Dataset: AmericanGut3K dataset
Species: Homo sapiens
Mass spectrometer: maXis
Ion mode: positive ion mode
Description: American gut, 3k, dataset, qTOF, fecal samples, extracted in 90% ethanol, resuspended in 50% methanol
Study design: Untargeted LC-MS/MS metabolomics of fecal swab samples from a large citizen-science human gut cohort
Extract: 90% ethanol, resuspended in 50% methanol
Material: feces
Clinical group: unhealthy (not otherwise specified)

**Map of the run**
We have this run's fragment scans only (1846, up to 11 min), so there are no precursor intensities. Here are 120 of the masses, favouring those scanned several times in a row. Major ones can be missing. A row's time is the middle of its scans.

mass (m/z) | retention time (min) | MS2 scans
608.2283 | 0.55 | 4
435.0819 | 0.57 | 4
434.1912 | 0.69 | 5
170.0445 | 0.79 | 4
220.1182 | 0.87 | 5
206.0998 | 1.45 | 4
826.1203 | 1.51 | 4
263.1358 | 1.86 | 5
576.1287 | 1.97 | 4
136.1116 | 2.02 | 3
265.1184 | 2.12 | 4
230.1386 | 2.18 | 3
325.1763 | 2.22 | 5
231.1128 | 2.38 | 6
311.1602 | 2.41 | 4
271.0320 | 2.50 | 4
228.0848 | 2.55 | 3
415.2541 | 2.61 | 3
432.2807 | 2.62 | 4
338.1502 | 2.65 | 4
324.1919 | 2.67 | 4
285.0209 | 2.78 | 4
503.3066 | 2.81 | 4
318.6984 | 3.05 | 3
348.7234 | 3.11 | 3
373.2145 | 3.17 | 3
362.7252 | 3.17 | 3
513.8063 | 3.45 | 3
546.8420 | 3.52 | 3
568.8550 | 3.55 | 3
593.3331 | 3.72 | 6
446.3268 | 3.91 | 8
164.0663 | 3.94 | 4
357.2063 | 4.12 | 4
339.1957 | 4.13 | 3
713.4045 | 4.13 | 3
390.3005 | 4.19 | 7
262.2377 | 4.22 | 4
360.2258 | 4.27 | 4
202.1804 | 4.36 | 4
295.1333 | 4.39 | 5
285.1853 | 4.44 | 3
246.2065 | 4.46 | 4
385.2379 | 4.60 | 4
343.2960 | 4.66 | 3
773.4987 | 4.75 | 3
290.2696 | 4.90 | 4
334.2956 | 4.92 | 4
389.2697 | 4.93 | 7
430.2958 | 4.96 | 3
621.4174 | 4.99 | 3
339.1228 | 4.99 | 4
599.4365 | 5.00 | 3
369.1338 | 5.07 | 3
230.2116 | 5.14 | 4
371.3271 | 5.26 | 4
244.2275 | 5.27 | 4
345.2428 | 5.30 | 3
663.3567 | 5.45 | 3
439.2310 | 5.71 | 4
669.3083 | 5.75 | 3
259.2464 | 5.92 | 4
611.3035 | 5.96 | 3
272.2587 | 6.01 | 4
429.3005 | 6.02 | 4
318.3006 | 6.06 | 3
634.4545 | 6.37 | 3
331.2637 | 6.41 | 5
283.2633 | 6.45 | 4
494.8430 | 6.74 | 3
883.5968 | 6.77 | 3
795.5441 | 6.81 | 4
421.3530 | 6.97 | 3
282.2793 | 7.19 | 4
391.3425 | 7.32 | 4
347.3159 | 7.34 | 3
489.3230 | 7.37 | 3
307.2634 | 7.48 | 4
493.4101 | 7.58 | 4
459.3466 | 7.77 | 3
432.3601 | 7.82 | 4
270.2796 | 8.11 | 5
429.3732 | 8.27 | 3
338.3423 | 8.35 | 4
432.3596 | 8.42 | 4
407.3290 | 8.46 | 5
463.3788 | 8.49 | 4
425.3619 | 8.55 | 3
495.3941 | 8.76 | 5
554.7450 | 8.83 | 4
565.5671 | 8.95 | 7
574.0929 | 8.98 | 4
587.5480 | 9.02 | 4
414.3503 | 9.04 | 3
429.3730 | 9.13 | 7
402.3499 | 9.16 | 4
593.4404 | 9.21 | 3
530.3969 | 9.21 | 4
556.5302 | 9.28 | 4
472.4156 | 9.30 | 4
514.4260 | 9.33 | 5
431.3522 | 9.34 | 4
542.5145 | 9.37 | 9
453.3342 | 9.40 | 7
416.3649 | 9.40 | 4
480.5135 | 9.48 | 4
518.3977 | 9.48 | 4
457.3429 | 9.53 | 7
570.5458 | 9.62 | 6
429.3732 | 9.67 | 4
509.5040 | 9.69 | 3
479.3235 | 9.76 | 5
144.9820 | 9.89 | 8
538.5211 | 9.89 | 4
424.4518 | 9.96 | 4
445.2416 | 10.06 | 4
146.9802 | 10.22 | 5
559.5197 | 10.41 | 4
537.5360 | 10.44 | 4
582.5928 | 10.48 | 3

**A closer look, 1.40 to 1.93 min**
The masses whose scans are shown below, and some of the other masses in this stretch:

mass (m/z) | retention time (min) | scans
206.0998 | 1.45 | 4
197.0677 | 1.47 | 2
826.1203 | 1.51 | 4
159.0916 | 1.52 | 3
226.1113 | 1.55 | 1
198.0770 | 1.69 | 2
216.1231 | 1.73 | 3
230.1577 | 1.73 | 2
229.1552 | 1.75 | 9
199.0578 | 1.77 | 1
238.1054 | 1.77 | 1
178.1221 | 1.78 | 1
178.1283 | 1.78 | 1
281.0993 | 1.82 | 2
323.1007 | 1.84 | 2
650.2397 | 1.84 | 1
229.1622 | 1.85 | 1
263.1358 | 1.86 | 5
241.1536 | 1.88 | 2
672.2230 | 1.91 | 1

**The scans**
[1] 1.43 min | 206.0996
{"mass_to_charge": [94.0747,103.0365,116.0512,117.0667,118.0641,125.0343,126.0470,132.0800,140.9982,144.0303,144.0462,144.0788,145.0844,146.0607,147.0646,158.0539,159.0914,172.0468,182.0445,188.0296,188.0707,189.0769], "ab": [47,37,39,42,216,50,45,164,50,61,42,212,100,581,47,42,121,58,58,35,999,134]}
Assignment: Fragments with one fitting formula: 132.0800 C9H10N+. No confident formula. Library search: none.

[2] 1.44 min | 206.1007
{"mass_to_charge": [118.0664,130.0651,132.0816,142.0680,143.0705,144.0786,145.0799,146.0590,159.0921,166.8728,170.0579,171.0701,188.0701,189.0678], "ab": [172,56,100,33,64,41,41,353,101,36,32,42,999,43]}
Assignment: Fragments with one fitting formula: 143.0705 C7H11O3+, 130.0651 C9H8N+. No confident formula. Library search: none.

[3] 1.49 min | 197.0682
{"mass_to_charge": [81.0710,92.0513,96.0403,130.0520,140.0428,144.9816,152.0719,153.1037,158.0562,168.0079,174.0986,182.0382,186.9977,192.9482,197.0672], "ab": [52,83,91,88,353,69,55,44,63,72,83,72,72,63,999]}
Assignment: Ion formula probably C10H10N2NaO+. This ion alone may not settle the call.

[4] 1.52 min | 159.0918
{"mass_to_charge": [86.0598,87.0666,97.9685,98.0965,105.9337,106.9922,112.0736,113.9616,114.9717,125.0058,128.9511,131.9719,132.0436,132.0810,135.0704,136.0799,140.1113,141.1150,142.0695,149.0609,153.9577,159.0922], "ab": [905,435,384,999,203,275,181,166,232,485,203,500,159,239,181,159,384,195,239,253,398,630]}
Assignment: Composition C10H11N2+; not identified further. A better scan would help confirm this.

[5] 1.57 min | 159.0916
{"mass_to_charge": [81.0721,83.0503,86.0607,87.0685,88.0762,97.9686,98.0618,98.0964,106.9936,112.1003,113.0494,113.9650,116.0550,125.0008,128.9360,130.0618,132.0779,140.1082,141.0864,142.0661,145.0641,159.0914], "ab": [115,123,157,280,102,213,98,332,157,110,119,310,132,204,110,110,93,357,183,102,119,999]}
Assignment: Ion formula probably C10H11N2+.

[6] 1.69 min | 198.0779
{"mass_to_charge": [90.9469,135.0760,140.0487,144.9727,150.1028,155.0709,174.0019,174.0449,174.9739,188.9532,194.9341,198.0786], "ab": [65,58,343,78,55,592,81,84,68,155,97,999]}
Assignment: Neutral losses: HNCO to 155.0709. Fragments with one fitting formula: 155.0709 C8H11O3+, 150.1028 C8H12N3+. No confident formula. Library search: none.

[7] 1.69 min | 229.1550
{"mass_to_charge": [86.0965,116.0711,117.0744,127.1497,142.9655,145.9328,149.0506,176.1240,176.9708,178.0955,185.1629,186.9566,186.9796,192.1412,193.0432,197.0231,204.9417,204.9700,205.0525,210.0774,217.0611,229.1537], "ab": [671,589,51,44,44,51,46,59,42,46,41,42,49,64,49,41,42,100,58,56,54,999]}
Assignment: C11H21N2O3+; most likely C11H20N2O3 as [M+H]+. No structure assigned. A better scan would help confirm this.
Ranked candidates for C11H20N2O3 [M+H]+: H-Ile-Pro-OH, CCC(C)C(N)C(=O)N1CCCC1C(=O)O: 15%; Leucylproline, CC(C)CC(N)C(=O)N1CCCC1C(=O)O: 10%; something else: 75%
Annotated peaks: 229.1537 = C11H21N2O3+ precursor; 116.0711 = C5H10NO2+; 86.0965 = C5H12N+

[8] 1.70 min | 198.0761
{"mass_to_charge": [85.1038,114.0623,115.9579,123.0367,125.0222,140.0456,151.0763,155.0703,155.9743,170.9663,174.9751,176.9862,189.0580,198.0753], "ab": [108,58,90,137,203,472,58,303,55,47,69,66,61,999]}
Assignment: Composition C9H12NO4+; not identified further.

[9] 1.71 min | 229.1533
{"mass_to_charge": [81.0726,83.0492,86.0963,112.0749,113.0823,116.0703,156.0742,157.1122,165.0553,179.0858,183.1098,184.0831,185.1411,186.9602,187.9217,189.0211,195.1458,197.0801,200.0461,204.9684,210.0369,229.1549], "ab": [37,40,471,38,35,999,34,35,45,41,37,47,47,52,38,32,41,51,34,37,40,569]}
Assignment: Fragments with one fitting formula: 116.0703 C5H10NO2+, 86.0963 C5H12N+. Often a marker: 86.0963 (leucine or isoleucine immonium); isomers are possible. No confident formula. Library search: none.

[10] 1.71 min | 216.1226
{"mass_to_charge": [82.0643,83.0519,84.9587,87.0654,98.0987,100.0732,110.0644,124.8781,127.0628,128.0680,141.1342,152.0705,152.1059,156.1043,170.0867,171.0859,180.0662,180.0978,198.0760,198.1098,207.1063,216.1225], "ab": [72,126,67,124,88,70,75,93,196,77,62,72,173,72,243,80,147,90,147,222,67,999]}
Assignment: Ion formula probably C10H18NO4+.

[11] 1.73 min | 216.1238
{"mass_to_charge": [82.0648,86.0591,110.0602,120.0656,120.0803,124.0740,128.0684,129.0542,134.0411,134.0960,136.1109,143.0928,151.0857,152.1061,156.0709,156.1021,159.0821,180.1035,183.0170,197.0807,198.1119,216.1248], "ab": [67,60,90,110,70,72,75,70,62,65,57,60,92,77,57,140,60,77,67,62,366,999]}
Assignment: Neutral losses: 2 H2O to 180.1035, C2H4O2 to 156.1021. Candidate ion formulas, none certain: C10H18NO4+, score 0.65. Top candidate: [M+H]+ of C10H17NO4. If C10H18NO4+: peaks explained: 198.1119 C10H16NO3+, 156.1021 C8H14NO2+, 152.1061 C9H14NO+, 134.0960 C9H12N+, 129.0542 C6H9O3+, 120.0803 C8H10N+, 120.0656 C4H10NO3+, 110.0602 C6H8NO+, 86.0591 C4H8NO+, 82.0648 C5H8N+. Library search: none.

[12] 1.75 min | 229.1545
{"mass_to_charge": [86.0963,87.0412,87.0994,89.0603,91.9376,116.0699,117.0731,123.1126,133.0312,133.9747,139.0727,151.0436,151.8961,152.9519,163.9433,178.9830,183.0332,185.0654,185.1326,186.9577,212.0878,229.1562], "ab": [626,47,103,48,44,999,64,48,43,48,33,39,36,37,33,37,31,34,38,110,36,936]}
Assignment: Fragments with one fitting formula: 116.0699 C5H10NO2+, 86.0963 C5H12N+. Often a marker: 86.0963 (leucine or isoleucine immonium); isomers are possible. Candidate ion formulas, none certain: C11H21N2O3+, score 0.25. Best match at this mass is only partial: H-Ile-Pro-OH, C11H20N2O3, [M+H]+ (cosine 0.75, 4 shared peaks).

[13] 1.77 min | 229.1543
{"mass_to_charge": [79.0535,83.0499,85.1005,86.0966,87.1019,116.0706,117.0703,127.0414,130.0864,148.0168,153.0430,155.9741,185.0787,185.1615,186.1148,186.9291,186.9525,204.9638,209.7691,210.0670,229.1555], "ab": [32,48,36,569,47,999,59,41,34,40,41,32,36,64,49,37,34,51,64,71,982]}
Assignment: C11H21N2O3+; most likely C11H20N2O3 as [M+H]+. No structure assigned. Class: Carboxylic acids and derivatives. A better scan would help confirm this.
Ranked candidates for C11H20N2O3 [M+H]+: H-Ile-Pro-OH, CCC(C)C(N)C(=O)N1CCCC1C(=O)O: 9%; Leucylproline, CC(C)CC(N)C(=O)N1CCCC1C(=O)O: 7%; something else: 84%
Annotated peaks: 229.1555 = C11H21N2O3+ precursor; 117.0703 = C9H9+; 116.0706 = C5H10NO2+; 86.0966 = C5H12N+; 83.0499 = C5H7O+

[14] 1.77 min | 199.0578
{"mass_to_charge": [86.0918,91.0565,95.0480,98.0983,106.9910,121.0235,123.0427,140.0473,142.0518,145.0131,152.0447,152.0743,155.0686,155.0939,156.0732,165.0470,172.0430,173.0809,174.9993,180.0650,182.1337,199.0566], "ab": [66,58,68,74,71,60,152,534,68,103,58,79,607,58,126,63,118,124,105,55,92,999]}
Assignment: Neutral losses: CO2 to 155.0686. Fragments with one fitting formula: 152.0447 C6H6N3O2+. No confident formula. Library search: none.

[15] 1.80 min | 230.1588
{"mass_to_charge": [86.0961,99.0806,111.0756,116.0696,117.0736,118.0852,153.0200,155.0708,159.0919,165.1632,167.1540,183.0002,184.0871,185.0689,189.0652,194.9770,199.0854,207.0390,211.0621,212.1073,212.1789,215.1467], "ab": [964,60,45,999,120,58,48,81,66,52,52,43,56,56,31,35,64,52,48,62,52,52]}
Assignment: Ion formula probably C11H21N2O3+. What was isolated is the M+1 isotope of that ion.

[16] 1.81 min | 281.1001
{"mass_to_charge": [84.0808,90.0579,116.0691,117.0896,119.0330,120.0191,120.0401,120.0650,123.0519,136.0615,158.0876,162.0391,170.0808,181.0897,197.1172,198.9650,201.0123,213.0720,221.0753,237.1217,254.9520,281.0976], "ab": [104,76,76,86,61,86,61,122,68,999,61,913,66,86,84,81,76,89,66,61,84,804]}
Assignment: C10H13N6O4+; most likely C10H12N6O4 as [M+H]+. No structure assigned.
Annotated peaks: 281.0976 = C10H13N6O4+ precursor; 213.0720 = C6H9N6O3+ (loss of C4H4O); 136.0615 = C5H6N5+; 120.0650 = C4H10NO3+; 119.0330 = C4H7O4+; 84.0808 = C5H10N+

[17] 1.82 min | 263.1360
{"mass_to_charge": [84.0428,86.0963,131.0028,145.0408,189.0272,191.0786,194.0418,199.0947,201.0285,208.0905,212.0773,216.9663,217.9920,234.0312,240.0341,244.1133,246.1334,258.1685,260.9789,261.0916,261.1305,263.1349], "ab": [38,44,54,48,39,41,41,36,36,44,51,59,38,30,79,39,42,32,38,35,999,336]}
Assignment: Ion formula probably C12H20N2NaO3+. This ion alone may not settle the call.

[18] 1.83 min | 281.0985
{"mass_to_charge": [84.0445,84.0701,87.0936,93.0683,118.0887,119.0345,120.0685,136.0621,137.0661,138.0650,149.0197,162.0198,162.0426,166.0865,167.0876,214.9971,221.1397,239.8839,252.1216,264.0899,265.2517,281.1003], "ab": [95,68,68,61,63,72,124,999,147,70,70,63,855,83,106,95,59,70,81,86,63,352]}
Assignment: Ion formula probably C10H13N6O4+.
Ranked candidates for C10H12N6O4 [M+H]+: 3-hydroxy-2-(7H-purin-6-ylcarbamoylamino)butanoic acid, CC(O)C(NC(=O)Nc1ncnc2nc[nH]c12)C(=O)O: 19%; something else: 81%
Annotated peaks: 281.1003 = C10H13N6O4+ precursor; 162.0426 = C8H6N2O2+•; 136.0621 = C5H6N5+; 120.0685 = C7H8N2+•; 84.0445 = C4H6NO+

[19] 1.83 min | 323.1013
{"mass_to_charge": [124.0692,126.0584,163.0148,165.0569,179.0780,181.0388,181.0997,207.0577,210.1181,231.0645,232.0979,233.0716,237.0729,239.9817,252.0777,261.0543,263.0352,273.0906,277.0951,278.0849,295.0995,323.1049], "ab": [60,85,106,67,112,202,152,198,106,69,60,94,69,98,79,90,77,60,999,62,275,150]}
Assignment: Ion formula probably C18H15N2O4+. A better scan would help confirm this.

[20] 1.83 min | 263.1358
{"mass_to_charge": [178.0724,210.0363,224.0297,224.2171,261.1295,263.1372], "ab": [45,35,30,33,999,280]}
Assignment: Ion formula probably C12H20N2NaO3+. This ion alone may not settle the call.

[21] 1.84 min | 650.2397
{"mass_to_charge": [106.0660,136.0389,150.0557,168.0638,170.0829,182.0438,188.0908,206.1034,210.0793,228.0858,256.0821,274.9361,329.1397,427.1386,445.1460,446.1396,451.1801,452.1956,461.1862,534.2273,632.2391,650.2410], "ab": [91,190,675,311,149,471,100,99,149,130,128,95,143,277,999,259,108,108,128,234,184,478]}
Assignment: Ion formula probably C26H40N3O16+.
Annotated peaks: 650.2410 = C26H40N3O16+ precursor; 534.2273 = C22H36N3O12+; 461.1862 = C17H33O14+; 452.1956 = C15H34NO14+; 451.1801 = C19H31O12+; 446.1396 = C17H24N3O11+; 445.1460 = C18H25N2O11+; 329.1397 = C22H19NO2+•; 256.0821 = C11H14NO6+; 228.0858 = C10H14NO5+; 210.0793 = C13H10N2O+•; 188.0908 = C8H14NO4+; 182.0438 = C8H8NO4+; 170.0829 = C11H10N2+•; 150.0557 = C8H8NO2+; 136.0389 = C7H6NO2+; 106.0660 = C7H8N+

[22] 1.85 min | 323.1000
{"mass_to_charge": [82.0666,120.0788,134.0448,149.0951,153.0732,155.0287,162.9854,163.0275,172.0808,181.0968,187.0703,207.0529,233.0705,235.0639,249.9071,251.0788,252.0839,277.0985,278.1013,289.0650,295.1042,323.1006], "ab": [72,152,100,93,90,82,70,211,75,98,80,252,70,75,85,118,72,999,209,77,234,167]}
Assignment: Ion formula probably C11H20N2O7P+. A better scan would help confirm this.

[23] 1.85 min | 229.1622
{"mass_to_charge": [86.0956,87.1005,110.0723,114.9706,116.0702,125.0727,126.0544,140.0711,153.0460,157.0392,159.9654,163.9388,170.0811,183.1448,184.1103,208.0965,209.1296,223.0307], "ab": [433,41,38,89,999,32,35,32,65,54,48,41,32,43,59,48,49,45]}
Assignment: Ion formula probably C12H22NO3+. What was isolated is the M+1 isotope of that ion.

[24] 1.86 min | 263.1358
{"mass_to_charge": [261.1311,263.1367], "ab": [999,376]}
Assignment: Ion formula probably C12H20N2NaO3+. This ion alone may not settle the call.

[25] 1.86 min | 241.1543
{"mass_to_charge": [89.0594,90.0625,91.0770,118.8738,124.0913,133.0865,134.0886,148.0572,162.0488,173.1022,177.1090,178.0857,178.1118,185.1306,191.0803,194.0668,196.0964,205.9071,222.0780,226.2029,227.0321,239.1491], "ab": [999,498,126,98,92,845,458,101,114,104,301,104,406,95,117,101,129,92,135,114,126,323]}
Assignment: Ion formula probably C12H21N2O3+. A better scan would help confirm this.

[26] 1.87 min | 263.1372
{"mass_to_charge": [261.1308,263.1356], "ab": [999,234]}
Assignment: Ion formula probably C12H20N2NaO3+. This ion alone may not settle the call.

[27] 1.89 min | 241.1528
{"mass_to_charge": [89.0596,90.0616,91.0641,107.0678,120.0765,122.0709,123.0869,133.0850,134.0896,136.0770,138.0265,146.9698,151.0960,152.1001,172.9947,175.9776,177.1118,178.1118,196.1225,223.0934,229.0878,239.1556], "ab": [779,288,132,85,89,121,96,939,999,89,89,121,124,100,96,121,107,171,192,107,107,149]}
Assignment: Fragments with one fitting formula: 89.0596 C4H9O2+. Often a marker: 89.0596 (polyethylene glycol unit); isomers are possible. No confident formula. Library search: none.

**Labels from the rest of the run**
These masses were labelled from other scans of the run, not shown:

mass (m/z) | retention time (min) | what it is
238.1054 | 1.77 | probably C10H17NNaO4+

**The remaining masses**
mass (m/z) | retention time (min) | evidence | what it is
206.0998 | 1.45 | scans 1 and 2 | unlabelled
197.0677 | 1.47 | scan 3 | tentatively C10H10N2NaO+
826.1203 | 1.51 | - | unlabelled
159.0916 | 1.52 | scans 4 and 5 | probably C10H11N2+
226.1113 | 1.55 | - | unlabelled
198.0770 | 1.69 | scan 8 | probably C9H12NO4+
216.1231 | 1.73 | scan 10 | tentatively C10H18NO4+
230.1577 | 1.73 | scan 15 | perhaps an isotope peak of C11H21N2O3+
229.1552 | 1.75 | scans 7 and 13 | probably C11H20N2O3 [M+H]+
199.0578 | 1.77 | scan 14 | unlabelled
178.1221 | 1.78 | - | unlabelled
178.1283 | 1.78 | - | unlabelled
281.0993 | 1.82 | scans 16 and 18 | probably C10H12N6O4 [M+H]+
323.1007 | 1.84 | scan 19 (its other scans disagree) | tentatively C18H15N2O4+
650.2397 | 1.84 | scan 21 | tentatively C26H40N3O16+
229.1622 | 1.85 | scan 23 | perhaps an isotope peak of C12H22NO3+
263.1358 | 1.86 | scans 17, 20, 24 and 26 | tentatively C12H20N2NaO3+
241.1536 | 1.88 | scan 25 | tentatively C12H21N2O3+
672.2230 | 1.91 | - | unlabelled